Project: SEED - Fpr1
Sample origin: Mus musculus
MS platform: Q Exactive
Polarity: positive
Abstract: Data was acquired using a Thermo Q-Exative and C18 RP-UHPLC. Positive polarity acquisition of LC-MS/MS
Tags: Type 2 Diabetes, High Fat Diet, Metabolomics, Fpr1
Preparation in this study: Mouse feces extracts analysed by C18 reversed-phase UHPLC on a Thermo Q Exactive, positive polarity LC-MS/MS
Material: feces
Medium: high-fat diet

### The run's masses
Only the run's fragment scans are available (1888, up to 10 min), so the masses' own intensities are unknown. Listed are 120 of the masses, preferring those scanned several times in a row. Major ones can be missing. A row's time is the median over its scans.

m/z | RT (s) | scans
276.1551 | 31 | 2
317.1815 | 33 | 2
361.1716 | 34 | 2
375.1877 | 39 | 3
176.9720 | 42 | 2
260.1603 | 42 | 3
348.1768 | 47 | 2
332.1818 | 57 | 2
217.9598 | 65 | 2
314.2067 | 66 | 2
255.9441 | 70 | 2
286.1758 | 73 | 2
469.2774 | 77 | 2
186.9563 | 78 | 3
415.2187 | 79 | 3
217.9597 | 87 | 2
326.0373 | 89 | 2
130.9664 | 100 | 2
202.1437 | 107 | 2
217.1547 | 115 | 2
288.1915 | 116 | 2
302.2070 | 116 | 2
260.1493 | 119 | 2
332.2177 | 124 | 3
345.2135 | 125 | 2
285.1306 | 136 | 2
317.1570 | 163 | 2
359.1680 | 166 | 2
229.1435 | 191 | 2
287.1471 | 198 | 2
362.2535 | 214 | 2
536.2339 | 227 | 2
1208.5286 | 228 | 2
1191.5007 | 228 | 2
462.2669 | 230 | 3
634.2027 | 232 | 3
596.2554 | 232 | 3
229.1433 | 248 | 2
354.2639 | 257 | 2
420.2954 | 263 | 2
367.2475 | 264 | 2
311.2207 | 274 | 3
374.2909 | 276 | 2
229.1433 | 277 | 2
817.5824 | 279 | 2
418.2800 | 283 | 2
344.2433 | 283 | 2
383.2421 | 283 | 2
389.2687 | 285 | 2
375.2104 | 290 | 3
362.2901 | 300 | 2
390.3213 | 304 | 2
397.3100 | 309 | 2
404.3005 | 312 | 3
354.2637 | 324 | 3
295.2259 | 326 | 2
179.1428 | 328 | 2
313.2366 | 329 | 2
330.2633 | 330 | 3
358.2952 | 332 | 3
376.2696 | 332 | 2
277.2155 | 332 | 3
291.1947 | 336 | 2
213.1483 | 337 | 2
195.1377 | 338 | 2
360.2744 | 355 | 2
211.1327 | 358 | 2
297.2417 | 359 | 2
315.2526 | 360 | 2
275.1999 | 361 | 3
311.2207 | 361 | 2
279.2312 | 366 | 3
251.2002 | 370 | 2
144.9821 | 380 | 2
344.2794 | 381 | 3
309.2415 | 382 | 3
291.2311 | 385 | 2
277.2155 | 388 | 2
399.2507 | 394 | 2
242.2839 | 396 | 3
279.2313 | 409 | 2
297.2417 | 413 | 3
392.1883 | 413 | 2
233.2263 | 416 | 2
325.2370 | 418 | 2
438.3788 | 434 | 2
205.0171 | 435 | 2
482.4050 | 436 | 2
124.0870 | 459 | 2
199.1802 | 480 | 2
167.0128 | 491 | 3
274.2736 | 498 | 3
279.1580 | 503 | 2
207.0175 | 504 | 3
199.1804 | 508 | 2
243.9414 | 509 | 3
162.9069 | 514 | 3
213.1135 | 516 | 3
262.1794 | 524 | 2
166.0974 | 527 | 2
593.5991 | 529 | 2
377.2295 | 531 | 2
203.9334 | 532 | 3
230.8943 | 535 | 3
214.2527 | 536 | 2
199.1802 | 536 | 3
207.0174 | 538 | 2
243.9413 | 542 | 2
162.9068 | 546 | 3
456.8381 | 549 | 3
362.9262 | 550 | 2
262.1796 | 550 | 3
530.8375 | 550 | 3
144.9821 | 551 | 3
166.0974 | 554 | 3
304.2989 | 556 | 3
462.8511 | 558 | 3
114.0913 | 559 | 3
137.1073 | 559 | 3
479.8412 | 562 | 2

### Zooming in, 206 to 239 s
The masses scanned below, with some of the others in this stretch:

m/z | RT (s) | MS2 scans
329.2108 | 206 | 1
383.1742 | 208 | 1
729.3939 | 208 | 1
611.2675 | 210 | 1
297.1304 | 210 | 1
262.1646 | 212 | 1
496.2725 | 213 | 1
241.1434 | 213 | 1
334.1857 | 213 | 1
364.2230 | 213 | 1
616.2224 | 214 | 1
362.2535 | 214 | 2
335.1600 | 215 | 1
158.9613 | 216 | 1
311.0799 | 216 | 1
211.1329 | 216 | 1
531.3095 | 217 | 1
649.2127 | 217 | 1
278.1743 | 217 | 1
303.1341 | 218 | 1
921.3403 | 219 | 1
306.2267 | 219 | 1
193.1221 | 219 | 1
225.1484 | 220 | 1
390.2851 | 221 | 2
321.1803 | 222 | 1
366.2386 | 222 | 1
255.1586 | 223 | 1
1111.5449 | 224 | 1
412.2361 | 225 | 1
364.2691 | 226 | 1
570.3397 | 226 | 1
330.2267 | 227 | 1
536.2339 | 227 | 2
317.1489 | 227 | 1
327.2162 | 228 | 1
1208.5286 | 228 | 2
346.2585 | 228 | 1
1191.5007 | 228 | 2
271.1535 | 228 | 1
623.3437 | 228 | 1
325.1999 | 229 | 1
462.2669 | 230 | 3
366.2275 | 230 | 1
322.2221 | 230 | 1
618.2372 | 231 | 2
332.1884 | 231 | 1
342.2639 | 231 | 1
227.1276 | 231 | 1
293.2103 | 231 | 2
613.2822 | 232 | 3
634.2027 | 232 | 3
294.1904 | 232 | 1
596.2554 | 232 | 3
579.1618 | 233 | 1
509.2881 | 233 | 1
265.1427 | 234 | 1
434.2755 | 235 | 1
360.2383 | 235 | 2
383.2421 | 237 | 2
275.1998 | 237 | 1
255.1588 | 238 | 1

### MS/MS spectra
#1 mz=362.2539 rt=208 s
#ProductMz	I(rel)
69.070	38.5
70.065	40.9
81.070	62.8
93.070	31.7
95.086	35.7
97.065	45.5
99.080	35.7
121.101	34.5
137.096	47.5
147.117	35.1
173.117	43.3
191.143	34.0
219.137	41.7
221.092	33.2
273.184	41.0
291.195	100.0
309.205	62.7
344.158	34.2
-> Ion formula C18H36NO6+; adduct and structure open. Confidence 1.00.
Annotated peaks:
  309.205 = C18H29O4+ (loss of 2 H2O + NH3)
  291.195 = C18H27O3+
  273.184 = C18H25O2+
  191.143 = C13H19O+
  173.117 = C9H17O3+ (loss of C9H19NO3)
  147.117 = C11H15+
  137.096 = C9H13O+
  121.101 = C9H13+
  99.080 = C6H11O+
  97.065 = C6H9O+
  95.086 = C7H11+
  93.070 = C7H9+
  81.070 = C6H9+
  69.070 = C5H9+

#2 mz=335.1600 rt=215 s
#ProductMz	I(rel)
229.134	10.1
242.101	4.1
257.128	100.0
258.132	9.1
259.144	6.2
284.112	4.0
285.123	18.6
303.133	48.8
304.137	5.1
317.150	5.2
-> C17H23N2O5+; most likely C17H22N2O5 as [M+H]+. No structure assigned. Confidence 0.97.
Annotated peaks:
  317.150 = C17H21N2O4+ (loss of H2O)
  303.133 = C16H19N2O4+ (loss of CH4O)
  285.123 = C16H17N2O3+
  259.144 = C15H19N2O2+ (loss of C2H4O3)
  257.128 = C15H17N2O2+ (loss of C2H6O3)
  229.134 = C14H17N2O+ (loss of C3H6O4)

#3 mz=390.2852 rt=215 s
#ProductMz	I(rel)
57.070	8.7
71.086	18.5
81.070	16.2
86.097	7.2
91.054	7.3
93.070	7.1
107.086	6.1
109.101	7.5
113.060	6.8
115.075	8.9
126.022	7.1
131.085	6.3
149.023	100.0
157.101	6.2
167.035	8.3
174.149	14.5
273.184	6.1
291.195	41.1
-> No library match. No confident formula. By mass alone: 157.101 C12H13+, 131.085 C10H11+, 109.101 C8H13+, 107.086 C8H11+, 93.070 C7H9+, 91.054 C7H7+, 86.097 C5H12N+, 81.070 C6H9+, 71.086 C5H11+, 57.070 C4H9+.

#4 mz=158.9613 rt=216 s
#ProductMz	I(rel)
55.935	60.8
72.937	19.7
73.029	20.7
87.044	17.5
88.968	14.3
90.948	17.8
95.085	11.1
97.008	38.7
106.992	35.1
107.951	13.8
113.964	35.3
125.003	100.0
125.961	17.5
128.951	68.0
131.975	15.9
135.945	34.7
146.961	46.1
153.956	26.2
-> Reads as salt cluster ion. Confidence 0.80.

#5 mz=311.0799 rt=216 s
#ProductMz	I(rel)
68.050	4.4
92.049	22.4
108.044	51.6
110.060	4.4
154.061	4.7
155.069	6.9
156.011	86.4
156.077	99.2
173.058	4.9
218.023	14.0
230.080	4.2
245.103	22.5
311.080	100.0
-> Sulfadimethoxine, C12H14N4O4S, [M+H]+, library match (level 2). SMILES COc1cc(NS(=O)(=O)c2ccc(N)cc2)nc(OC)n1 Could also be Sulfadoxine (COc1ncnc(NS(=O)(=O)c2ccc(N)cc2)c1OC). Belongs to Benzene and substituted derivatives.
Annotated peaks:
  311.080 = precursor
  245.103 = C12H13N4O2+ (loss of H2O2S)
  218.023 = C6H8N3O4S+ (loss of C6H7N)
  156.077 = C6H10N3O2+ (loss of C6H5NO2S)
  156.011 = C6H6NO2S+ (loss of C6H9N3O2)
  154.061 = C6H8N3O2+ (loss of C6H7NO2S)
  110.060 = C6H8NO+
  108.044 = C6H6NO+
  92.049 = C6H6N+
  68.050 = C4H6N+

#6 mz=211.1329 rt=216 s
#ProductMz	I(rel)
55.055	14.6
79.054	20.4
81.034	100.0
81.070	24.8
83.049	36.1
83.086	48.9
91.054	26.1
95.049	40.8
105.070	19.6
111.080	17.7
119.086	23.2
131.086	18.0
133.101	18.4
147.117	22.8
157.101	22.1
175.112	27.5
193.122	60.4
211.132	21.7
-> Ion formula C12H19O3+; adduct and structure open. Confidence 1.00.
Annotated peaks:
  211.132 = precursor
  193.122 = C12H17O2+ (loss of H2O)
  175.112 = C12H15O+ (loss of 2 H2O)
  157.101 = C12H13+ (loss of 3 H2O)
  147.117 = C11H15+ (loss of CH2O2 + H2O)
  133.101 = C10H13+ (loss of C2H6O3)
  131.086 = C10H11+
  119.086 = C9H11+ (loss of C3H8O3)
  111.080 = C7H11O+ (loss of C5H8O2)
  105.070 = C8H9+ (loss of C4H10O3)
  95.049 = C6H7O+ (loss of C6H12O2)
  91.054 = C7H7+ (loss of C5H12O3)
  83.086 = C6H11+ (loss of C6H8O3)
  83.049 = C5H7O+ (loss of C7H12O2)
  81.070 = C6H9+ (loss of C6H10O3)
  81.034 = C5H5O+ (loss of C7H14O2)
  79.054 = C6H7+ (loss of C6H12O3)
  55.055 = C4H7+ (loss of C8H12O3)

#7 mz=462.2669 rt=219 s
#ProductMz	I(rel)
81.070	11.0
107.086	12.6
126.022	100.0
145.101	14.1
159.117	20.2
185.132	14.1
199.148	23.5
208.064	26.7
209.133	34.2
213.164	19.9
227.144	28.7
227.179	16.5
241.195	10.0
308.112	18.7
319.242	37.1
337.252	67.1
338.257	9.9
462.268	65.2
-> Ion formula probably C26H40NO4S+. Confidence 0.64.
Annotated peaks:
  462.268 = precursor
  337.252 = C24H33O+ (loss of C2H7NO3S)
  319.242 = C24H31+
  241.195 = C18H25+
  227.179 = C17H23+
  227.144 = C16H19O+
  213.164 = C16H21+
  209.133 = C16H17+
  208.064 = C7H14NO4S+
  199.148 = C15H19+
  185.132 = C14H17+
  159.117 = C12H15+
  145.101 = C11H13+
  126.022 = C2H8NO3S+
  107.086 = C8H11+
  81.070 = C6H9+

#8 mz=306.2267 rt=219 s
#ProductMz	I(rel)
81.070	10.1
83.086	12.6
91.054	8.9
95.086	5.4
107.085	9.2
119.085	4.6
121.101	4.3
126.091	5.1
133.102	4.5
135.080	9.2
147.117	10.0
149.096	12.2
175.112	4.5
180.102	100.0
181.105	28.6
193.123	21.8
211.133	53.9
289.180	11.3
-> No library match. Ranked ion formulas (unconfirmed): C15H32NO5+, score 0.29. By mass alone: 147.117 C11H15+, 107.085 C8H11+, 95.086 C7H11+, 91.054 C7H7+, 83.086 C6H11+, 81.070 C6H9+.

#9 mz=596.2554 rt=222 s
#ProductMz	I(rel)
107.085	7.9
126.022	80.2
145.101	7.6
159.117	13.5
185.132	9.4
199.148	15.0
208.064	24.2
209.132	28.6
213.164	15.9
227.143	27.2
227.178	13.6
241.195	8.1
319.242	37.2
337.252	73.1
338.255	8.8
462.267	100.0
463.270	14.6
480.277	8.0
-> Tentatively 3-Sulfocholyltaurine, CC(CCC(=O)NCCS(=O)(=O)O)C1CCC2C3C(O)CC4CC(OS(=O)(=O)O)CCC4(C)C3CC(O)C12C or a related isomer (C26H45NO10S2, [M+H]+). Confidence 0.52. Class: Steroids and steroid derivatives.
Chance of each structure for C26H45NO10S2 [M+H]+:
  3-Sulfocholyltaurine, CC(CCC(=O)NCCS(=O)(=O)O)C1CCC2C3C(O)CC4CC(OS(=O)(=O)O)CCC4(C)C3CC(O)C12C 0.40
  CC(CCC(=O)NCCS(=O)(=O)O)C1CCC2C3C(OS(=O)(=O)O)CC4CC(O)CCC4(C)C3CC(O)C12C 0.13
  CC(CCC(=O)NCCS(=O)(=O)O)C1CCC2C3C(OS(=O)(=O)O)C(O)C4CC(O)CCC4(C)C3CCC12C 0.06
  none of these 0.41
Annotated peaks:
  337.252 = C24H33O+
  319.242 = C24H31+
  241.195 = C18H25+
  227.178 = C17H23+
  227.143 = C16H19O+
  213.164 = C16H21+
  209.132 = C16H17+
  208.064 = C7H14NO4S+
  199.148 = C15H19+
  185.132 = C14H17+
  159.117 = C12H15+
  145.101 = C11H13+
  126.022 = C2H8NO3S+
  107.085 = C8H11+

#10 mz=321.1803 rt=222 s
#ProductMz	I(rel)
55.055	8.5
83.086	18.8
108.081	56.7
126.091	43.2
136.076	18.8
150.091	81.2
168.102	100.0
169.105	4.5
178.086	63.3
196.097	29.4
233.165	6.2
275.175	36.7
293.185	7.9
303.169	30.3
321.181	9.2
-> Ion formula C17H25N2O4+; adduct and structure open. Confidence 1.00.
Annotated peaks:
  321.181 = precursor
  303.169 = C17H23N2O3+ (loss of H2O)
  293.185 = C16H25N2O3+ (loss of CO)
  275.175 = C16H23N2O2+ (loss of CH2O2)
  233.165 = C14H21N2O+ (loss of C3H4O3)
  196.097 = C10H14NO3+ (loss of C7H11NO)
  178.086 = C10H12NO2+ (loss of C7H13NO2)
  168.102 = C9H14NO2+ (loss of C8H11NO2)
  150.091 = C9H12NO+ (loss of C8H13NO3)
  136.076 = C8H10NO+ (loss of C9H15NO3)
  126.091 = C7H12NO+ (loss of C10H13NO3)
  108.081 = C7H10N+
  83.086 = C6H11+
  55.055 = C4H7+

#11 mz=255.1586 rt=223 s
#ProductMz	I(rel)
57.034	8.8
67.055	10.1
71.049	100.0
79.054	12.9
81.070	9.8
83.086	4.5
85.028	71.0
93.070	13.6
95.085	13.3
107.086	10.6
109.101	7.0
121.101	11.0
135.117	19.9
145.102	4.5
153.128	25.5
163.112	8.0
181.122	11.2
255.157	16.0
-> Ion formula C14H23O4+; adduct and structure open. Confidence 0.96.
Annotated peaks:
  255.157 = precursor
  181.122 = C11H17O2+ (loss of C3H6O2)
  163.112 = C11H15O+ (loss of C3H8O3)
  153.128 = C10H17O+ (loss of C4H6O3)
  145.102 = C11H13+
  135.117 = C10H15+ (loss of C4H8O4)
  121.101 = C9H13+ (loss of C5H10O4)
  109.101 = C8H13+ (loss of C6H10O4)
  107.086 = C8H11+ (loss of C6H12O4)
  95.085 = C7H11+ (loss of C7H12O4)
  93.070 = C7H9+ (loss of C7H14O4)
  85.028 = C4H5O2+ (loss of C10H18O2)
  83.086 = C6H11+ (loss of C8H12O4)
  81.070 = C6H9+ (loss of C8H14O4)
  79.054 = C6H7+ (loss of C8H16O4)
  71.049 = C4H7O+ (loss of C10H16O3)
  67.055 = C5H7+ (loss of C9H16O4)
  57.034 = C3H5O+ (loss of C11H18O3)

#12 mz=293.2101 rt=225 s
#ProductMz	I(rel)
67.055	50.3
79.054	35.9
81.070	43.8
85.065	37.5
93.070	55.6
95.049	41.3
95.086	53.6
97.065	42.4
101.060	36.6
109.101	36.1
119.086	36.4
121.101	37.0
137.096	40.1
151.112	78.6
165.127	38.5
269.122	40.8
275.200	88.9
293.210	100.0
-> Ion formula C18H29O3+; adduct and structure open. Confidence 0.99.
Annotated peaks:
  293.210 = precursor
  275.200 = C18H27O2+ (loss of H2O)
  165.127 = C11H17O+ (loss of C7H12O2)
  151.112 = C10H15O+ (loss of C8H14O2)
  137.096 = C9H13O+ (loss of C9H16O2)
  121.101 = C9H13+ (loss of C9H16O3)
  119.086 = C9H11+ (loss of C9H18O3)
  109.101 = C8H13+ (loss of C10H16O3)
  101.060 = C5H9O2+ (loss of C13H20O)
  97.065 = C6H9O+ (loss of C12H20O2)
  95.086 = C7H11+ (loss of C11H18O3)
  95.049 = C6H7O+ (loss of C12H22O2)
  93.070 = C7H9+
  85.065 = C5H9O+
  81.070 = C6H9+
  79.054 = C6H7+
  67.055 = C5H7+

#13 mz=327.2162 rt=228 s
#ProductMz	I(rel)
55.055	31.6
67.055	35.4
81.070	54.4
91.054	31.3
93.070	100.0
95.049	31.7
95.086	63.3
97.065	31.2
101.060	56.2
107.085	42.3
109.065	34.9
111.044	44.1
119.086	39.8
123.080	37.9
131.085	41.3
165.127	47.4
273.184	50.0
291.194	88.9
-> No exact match. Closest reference: FA 18:2;O3 ([M+H-H2O]+ 311.2217), shifted by +15.9949 (+O). That gives C18H31O5+. Treat the relationship as a lead only.
Annotated peaks:
  291.194 = C18H27O3+ (loss of 2 H2O)
  273.184 = C18H25O2+ (loss of 3 H2O)
  165.127 = C11H17O+ (loss of C7H14O4)
  131.085 = C10H11+
  123.080 = C8H11O+
  119.086 = C9H11+
  111.044 = C6H7O2+
  109.065 = C7H9O+
  107.085 = C8H11+
  97.065 = C6H9O+
  95.086 = C7H11+
  95.049 = C6H7O+
  93.070 = C7H9+
  91.054 = C7H7+
  81.070 = C6H9+
  67.055 = C5H7+
  55.055 = C4H7+

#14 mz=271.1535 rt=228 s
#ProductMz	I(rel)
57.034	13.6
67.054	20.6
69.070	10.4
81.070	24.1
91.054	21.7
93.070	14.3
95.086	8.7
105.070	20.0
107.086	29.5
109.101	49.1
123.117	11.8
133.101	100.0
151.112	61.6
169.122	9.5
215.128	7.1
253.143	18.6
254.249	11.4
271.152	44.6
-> Ion formula C14H23O5+; adduct and structure open. Confidence 0.99.
Annotated peaks:
  271.152 = precursor
  253.143 = C14H21O4+ (loss of H2O)
  215.128 = C11H19O4+ (loss of C3H4O)
  169.122 = C10H17O2+ (loss of C4H6O3)
  151.112 = C10H15O+ (loss of C4H8O4)
  133.101 = C10H13+ (loss of C4H10O5)
  123.117 = C9H15+ (loss of C5H8O5)
  109.101 = C8H13+ (loss of C6H10O5)
  107.086 = C8H11+ (loss of C6H12O5)
  105.070 = C8H9+ (loss of C6H14O5)
  95.086 = C7H11+ (loss of C7H12O5)
  93.070 = C7H9+ (loss of C7H14O5)
  91.054 = C7H7+ (loss of C7H16O5)
  81.070 = C6H9+ (loss of C8H14O5)
  69.070 = C5H9+
  67.054 = C5H7+
  57.034 = C3H5O+

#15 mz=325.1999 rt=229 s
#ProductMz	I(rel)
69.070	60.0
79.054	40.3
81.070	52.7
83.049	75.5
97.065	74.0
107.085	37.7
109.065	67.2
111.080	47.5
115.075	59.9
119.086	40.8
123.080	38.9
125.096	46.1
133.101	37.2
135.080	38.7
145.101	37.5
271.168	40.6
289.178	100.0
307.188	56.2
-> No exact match. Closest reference: FA 18:3;O2 ([M+H-H2O]+ 293.2111), shifted by +31.9898 (+O2). That gives C18H29O5+. The scaffold is a hypothesis.
Annotated peaks:
  145.101 = C11H13+ (loss of C7H16O5)
  135.080 = C9H11O+ (loss of C9H18O4)
  133.101 = C10H13+ (loss of C8H16O5)
  125.096 = C8H13O+
  123.080 = C8H11O+
  119.086 = C9H11+
  115.075 = C6H11O2+
  111.080 = C7H11O+
  109.065 = C7H9O+
  107.085 = C8H11+
  97.065 = C6H9O+
  83.049 = C5H7O+
  81.070 = C6H9+
  79.054 = C6H7+
  69.070 = C5H9+

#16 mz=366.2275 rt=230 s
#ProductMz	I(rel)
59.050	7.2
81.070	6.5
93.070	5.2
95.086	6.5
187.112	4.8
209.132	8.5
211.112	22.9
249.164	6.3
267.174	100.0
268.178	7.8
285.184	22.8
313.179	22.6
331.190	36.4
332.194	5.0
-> C20H32NO5+; most likely C20H28O5 as [M+NH4]+. No structure assigned. Confidence 0.93. Class: Prenol lipids.
Annotated peaks:
  331.190 = C20H27O4+ (loss of H2O + NH3)
  313.179 = C20H25O3+ (loss of 2 H2O + NH3)
  285.184 = C19H25O2+
  267.174 = C19H23O+
  249.164 = C19H21+
  187.112 = C13H15O+ (loss of C7H17NO4)
  95.086 = C7H11+
  93.070 = C7H9+
  81.070 = C6H9+
  59.050 = C3H7O+

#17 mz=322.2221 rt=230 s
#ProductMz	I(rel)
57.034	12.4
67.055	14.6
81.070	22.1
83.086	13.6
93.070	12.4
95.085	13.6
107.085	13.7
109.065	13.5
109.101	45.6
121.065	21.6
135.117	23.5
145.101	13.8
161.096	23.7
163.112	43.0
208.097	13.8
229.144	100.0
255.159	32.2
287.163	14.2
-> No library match. Ranked ion formulas (unconfirmed): C15H32NO6+, score 0.74. Top candidate: [M+NH4]+ of C15H28O6. If C15H32NO6+: assigned product ions: 255.159 C14H23O4+, 229.144 C12H21O4+, 163.112 C11H15O+, 161.096 C11H13O+, 145.101 C11H13+, 135.117 C10H15+, 121.065 C8H9O+, 109.101 C8H13+, 109.065 C7H9O+, 107.085 C8H11+, 95.085 C7H11+, 93.070 C7H9+, 83.086 C6H11+, 81.070 C6H9+, 67.055 C5H7+, 57.034 C3H5O+.

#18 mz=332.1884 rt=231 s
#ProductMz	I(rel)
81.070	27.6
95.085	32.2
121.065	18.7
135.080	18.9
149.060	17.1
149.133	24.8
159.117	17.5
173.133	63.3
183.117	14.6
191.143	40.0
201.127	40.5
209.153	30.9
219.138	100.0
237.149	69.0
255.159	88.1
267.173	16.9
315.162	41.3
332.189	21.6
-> Ion formula C16H30NO4S+; adduct and structure open. Confidence 0.90.
Annotated peaks:
  332.189 = precursor
  315.162 = C16H27O4S+ (loss of NH3)
  255.159 = C14H23O4+ (loss of C2H7NS)
  237.149 = C14H21O3+
  219.138 = C14H19O2+
  209.153 = C13H21O2+ (loss of C3H9NO2S)
  201.127 = C14H17O+
  191.143 = C13H19O+
  183.117 = C14H15+
  173.133 = C13H17+
  159.117 = C12H15+
  149.133 = C11H17+ (loss of C5H13NO4S)
  149.060 = C9H9O2+
  135.080 = C9H11O+
  121.065 = C8H9O+
  95.085 = C7H11+
  81.070 = C6H9+

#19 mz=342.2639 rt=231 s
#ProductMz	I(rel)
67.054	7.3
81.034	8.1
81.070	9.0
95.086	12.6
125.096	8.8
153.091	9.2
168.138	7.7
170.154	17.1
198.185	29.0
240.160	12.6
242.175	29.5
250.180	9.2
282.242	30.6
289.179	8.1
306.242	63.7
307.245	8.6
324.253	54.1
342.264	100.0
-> Ion formula C19H36NO4+; adduct and structure open. Confidence 0.96.
Annotated peaks:
  342.264 = precursor
  324.253 = C19H34NO3+ (loss of H2O)
  306.242 = C19H32NO2+ (loss of 2 H2O)
  282.242 = C17H32NO2+ (loss of C2H4O2)
  242.175 = C13H24NO3+ (loss of C6H12O)
  240.160 = C13H22NO3+ (loss of C6H14O)
  198.185 = C12H24NO+ (loss of C7H12O3)
  170.154 = C10H20NO+ (loss of C9H16O3)
  168.138 = C10H18NO+ (loss of C9H18O3)
  153.091 = C9H13O2+ (loss of C10H23NO2)
  125.096 = C8H13O+
  95.086 = C7H11+
  81.070 = C6H9+
  81.034 = C5H5O+
  67.054 = C5H7+

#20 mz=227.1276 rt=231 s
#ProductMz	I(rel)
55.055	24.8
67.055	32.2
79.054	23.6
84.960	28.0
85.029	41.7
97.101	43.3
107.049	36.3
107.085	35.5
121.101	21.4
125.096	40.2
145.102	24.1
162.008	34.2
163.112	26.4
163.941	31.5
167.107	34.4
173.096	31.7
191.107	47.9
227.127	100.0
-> Ion formula C12H19O4+; adduct and structure open. Confidence 0.99.
Annotated peaks:
  227.127 = precursor
  191.107 = C12H15O2+ (loss of 2 H2O)
  173.096 = C12H13O+ (loss of 3 H2O)
  167.107 = C10H15O2+ (loss of C2H4O2)
  163.112 = C11H15O+ (loss of CH2O2 + H2O)
  145.102 = C11H13+
  125.096 = C8H13O+ (loss of C4H6O3)
  121.101 = C9H13+ (loss of C3H6O4)
  107.085 = C8H11+ (loss of C4H8O4)
  107.049 = C7H7O+ (loss of C5H12O3)
  97.101 = C7H13+ (loss of C5H6O4)
  85.029 = C4H5O2+ (loss of C8H14O2)
  79.054 = C6H7+ (loss of C6H12O4)
  67.055 = C5H7+ (loss of C7H12O4)
  55.055 = C4H7+ (loss of C8H12O4)

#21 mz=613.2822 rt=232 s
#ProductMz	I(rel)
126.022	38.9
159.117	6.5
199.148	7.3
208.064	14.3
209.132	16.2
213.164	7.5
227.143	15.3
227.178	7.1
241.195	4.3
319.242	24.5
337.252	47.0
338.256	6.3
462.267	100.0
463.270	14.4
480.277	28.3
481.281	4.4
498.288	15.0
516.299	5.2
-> Tentatively 3-Sulfocholyltaurine, CC(CCC(=O)NCCS(=O)(=O)O)C1CCC2C3C(O)CC4CC(OS(=O)(=O)O)CCC4(C)C3CC(O)C12C or a related isomer (C26H45NO10S2, [M+NH4]+). Confidence 0.52. Class: Steroids and steroid derivatives.
Chance of each structure for C26H45NO10S2 [M+NH4]+:
  3-Sulfocholyltaurine, CC(CCC(=O)NCCS(=O)(=O)O)C1CCC2C3C(O)CC4CC(OS(=O)(=O)O)CCC4(C)C3CC(O)C12C 0.28
  CC(CCC(=O)NCCS(=O)(=O)O)C1CCC2C3C(OS(=O)(=O)O)CC4CC(O)CCC4(C)C3CC(O)C12C 0.14
  CC(CCC(=O)NCCS(=O)(=O)O)C1CCC2C3C(O)CC4CC(O)CCC4(C)C3CC(OS(=O)(=O)O)C12C (in silico) 0.03
  none of these 0.55
Annotated peaks:
  516.299 = C26H46NO7S+ (loss of H3NO3S)
  462.267 = C22H40NO9+ (loss of C4H9NOS2)
  241.195 = C18H25+
  227.178 = C17H23+
  227.143 = C16H19O+
  213.164 = C16H21+
  208.064 = C7H14NO4S+
  199.148 = C15H19+
  159.117 = C12H15+
  126.022 = C2H8NO3S+

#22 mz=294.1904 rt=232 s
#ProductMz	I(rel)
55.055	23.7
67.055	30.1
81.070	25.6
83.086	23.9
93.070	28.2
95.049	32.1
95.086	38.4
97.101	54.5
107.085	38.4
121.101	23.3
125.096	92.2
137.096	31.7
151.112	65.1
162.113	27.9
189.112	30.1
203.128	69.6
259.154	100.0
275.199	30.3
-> Ion formula C13H28NO6+; adduct and structure open. Confidence 0.93.
Annotated peaks:
  259.154 = C13H23O5+ (loss of H2O + NH3)
  203.128 = C10H19O4+ (loss of C3H9NO2)
  189.112 = C9H17O4+ (loss of C4H11NO2)
  162.113 = C7H16NO3+ (loss of C6H12O3)
  151.112 = C10H15O+
  137.096 = C9H13O+
  125.096 = C8H13O+
  121.101 = C9H13+
  107.085 = C8H11+
  97.101 = C7H13+ (loss of C6H15NO6)
  95.086 = C7H11+
  95.049 = C6H7O+
  93.070 = C7H9+
  83.086 = C6H11+
  81.070 = C6H9+
  67.055 = C5H7+
  55.055 = C4H7+

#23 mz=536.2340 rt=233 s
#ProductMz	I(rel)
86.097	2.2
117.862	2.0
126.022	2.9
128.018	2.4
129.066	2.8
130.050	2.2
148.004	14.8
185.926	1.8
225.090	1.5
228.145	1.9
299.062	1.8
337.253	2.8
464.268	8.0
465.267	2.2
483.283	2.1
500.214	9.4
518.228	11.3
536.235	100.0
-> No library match. No confident formula. Neutral losses: 2 H2O to 500.214. By mass alone: 130.050 C5H8NO3+, 129.066 C5H9N2O2+, 86.097 C5H12N+. Commonly read as 86.097 (leucine or isoleucine immonium), though other structures fit.

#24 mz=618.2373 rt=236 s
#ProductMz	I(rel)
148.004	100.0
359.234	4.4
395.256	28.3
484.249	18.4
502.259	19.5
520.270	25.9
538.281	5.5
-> Tentatively 3-Sulfocholyltaurine, CC(CCC(=O)NCCS(=O)(=O)O)C1CCC2C3C(O)CC4CC(OS(=O)(=O)O)CCC4(C)C3CC(O)C12C or a related isomer (C26H45NO10S2, [M+Na]+). Confidence 0.52. Class: Steroids and steroid derivatives.
Chance of each structure for C26H45NO10S2 [M+Na]+:
  3-Sulfocholyltaurine, CC(CCC(=O)NCCS(=O)(=O)O)C1CCC2C3C(O)CC4CC(OS(=O)(=O)O)CCC4(C)C3CC(O)C12C 0.14
  CC(CCC(=O)NCCS(=O)(=O)O)C1CCC2C3C(OS(=O)(=O)O)CC4CC(O)CCC4(C)C3CC(O)C12C 0.09
  CC(CCC(=O)NCCS(=O)(=O)O)C1CCC2C3C(OS(=O)(=O)O)C(O)C4CC(O)CCC4(C)C3CCC12C 0.07
  none of these 0.70
Annotated peaks:
  538.281 = C26H45NNaO7S+ (loss of SO3)
  520.270 = C26H43NNaO6S+ (loss of H2O4S)

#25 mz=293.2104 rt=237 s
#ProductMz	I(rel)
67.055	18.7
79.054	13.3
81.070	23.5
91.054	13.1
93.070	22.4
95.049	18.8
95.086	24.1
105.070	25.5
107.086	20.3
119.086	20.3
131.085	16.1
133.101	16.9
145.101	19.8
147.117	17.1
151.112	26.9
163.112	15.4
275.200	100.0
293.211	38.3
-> Ion formula C18H29O3+; adduct and structure open. Confidence 1.00. Class: Fatty Acyls.
Annotated peaks:
  293.211 = precursor
  275.200 = C18H27O2+ (loss of H2O)
  163.112 = C11H15O+ (loss of C7H14O2)
  151.112 = C10H15O+ (loss of C8H14O2)
  147.117 = C11H15+ (loss of C7H14O3)
  145.101 = C11H13+ (loss of C7H16O3)
  133.101 = C10H13+ (loss of C8H16O3)
  131.085 = C10H11+ (loss of C8H18O3)
  119.086 = C9H11+ (loss of C9H18O3)
  107.086 = C8H11+ (loss of C10H18O3)
  105.070 = C8H9+ (loss of C10H20O3)
  95.086 = C7H11+ (loss of C11H18O3)
  95.049 = C6H7O+ (loss of C12H22O2)
  93.070 = C7H9+
  91.054 = C7H7+
  81.070 = C6H9+
  79.054 = C6H7+
  67.055 = C5H7+

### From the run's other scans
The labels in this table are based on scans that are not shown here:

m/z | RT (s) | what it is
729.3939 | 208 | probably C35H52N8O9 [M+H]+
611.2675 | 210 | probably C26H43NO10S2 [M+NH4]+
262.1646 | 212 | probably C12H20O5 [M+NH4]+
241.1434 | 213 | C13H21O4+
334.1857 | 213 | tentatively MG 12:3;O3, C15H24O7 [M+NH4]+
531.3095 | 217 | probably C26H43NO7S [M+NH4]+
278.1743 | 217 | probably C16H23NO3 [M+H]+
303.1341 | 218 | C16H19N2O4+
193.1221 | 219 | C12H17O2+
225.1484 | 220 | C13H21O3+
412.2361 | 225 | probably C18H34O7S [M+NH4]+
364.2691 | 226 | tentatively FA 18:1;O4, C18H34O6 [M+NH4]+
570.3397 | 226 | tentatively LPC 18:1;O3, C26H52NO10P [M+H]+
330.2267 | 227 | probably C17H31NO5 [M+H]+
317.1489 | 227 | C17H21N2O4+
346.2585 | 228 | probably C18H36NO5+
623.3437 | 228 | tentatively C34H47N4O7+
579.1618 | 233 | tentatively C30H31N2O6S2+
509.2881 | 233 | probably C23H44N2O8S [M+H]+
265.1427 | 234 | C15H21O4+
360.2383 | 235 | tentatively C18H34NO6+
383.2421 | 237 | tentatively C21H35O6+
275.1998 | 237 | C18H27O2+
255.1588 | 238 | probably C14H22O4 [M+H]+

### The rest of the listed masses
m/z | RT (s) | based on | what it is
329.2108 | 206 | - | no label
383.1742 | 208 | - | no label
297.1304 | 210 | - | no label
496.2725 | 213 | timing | probably [M+H-H2O]+ of the molecule that gives 531.3095 (C26H43NO7S)
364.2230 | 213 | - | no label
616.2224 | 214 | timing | probably [M+Na]+ of the molecule that gives 611.2675 (C26H43NO10S2)
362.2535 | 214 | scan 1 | C18H36NO6+
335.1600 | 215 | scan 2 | probably C17H22N2O5 [M+H]+
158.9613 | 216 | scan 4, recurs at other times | probably a salt cluster ion (perhaps background, or a peak's tail)
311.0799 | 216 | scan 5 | putatively Sulfadimethoxine or an isomer, C12H14N4O4S [M+H]+, often an added standard
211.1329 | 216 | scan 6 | C12H19O3+
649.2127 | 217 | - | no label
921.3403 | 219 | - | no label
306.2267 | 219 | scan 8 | no label
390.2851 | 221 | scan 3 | no label
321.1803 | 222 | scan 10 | C17H25N2O4+
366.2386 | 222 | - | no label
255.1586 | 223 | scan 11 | C14H23O4+
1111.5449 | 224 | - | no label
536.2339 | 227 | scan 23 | no label
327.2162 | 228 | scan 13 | C18H31O5+
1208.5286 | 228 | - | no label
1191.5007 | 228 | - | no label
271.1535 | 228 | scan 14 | C14H23O5+
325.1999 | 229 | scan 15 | C18H29O5+
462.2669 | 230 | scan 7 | tentatively C26H40NO4S+
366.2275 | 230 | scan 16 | probably C20H28O5 [M+NH4]+
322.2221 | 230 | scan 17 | no label
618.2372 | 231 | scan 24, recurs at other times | tentatively 3-Sulfocholyltaurine or an isomer, C26H45NO10S2 [M+Na]+ (perhaps background, or a peak's tail)
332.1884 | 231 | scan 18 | C16H30NO4S+
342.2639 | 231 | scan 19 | C19H36NO4+
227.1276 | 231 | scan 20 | C12H19O4+
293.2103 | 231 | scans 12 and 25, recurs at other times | C18H29O3+ (perhaps background, or a peak's tail)
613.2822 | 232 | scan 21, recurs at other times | tentatively 3-Sulfocholyltaurine or an isomer, C26H45NO10S2 [M+NH4]+ (perhaps background, or a peak's tail)
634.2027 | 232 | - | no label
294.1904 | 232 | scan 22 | C13H28NO6+
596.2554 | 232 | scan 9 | tentatively 3-Sulfocholyltaurine or an isomer, C26H45NO10S2 [M+H]+
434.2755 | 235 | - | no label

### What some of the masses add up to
- At 210 s, 2 masses probably come from one molecule, C26H43NO10S2: 611.2675 [M+NH4]+ and 616.2224 [M+Na]+.
- At 217 s, 2 masses probably come from one molecule, C26H43NO7S: 531.3095 [M+NH4]+ and 496.2725 [M+H-H2O]+.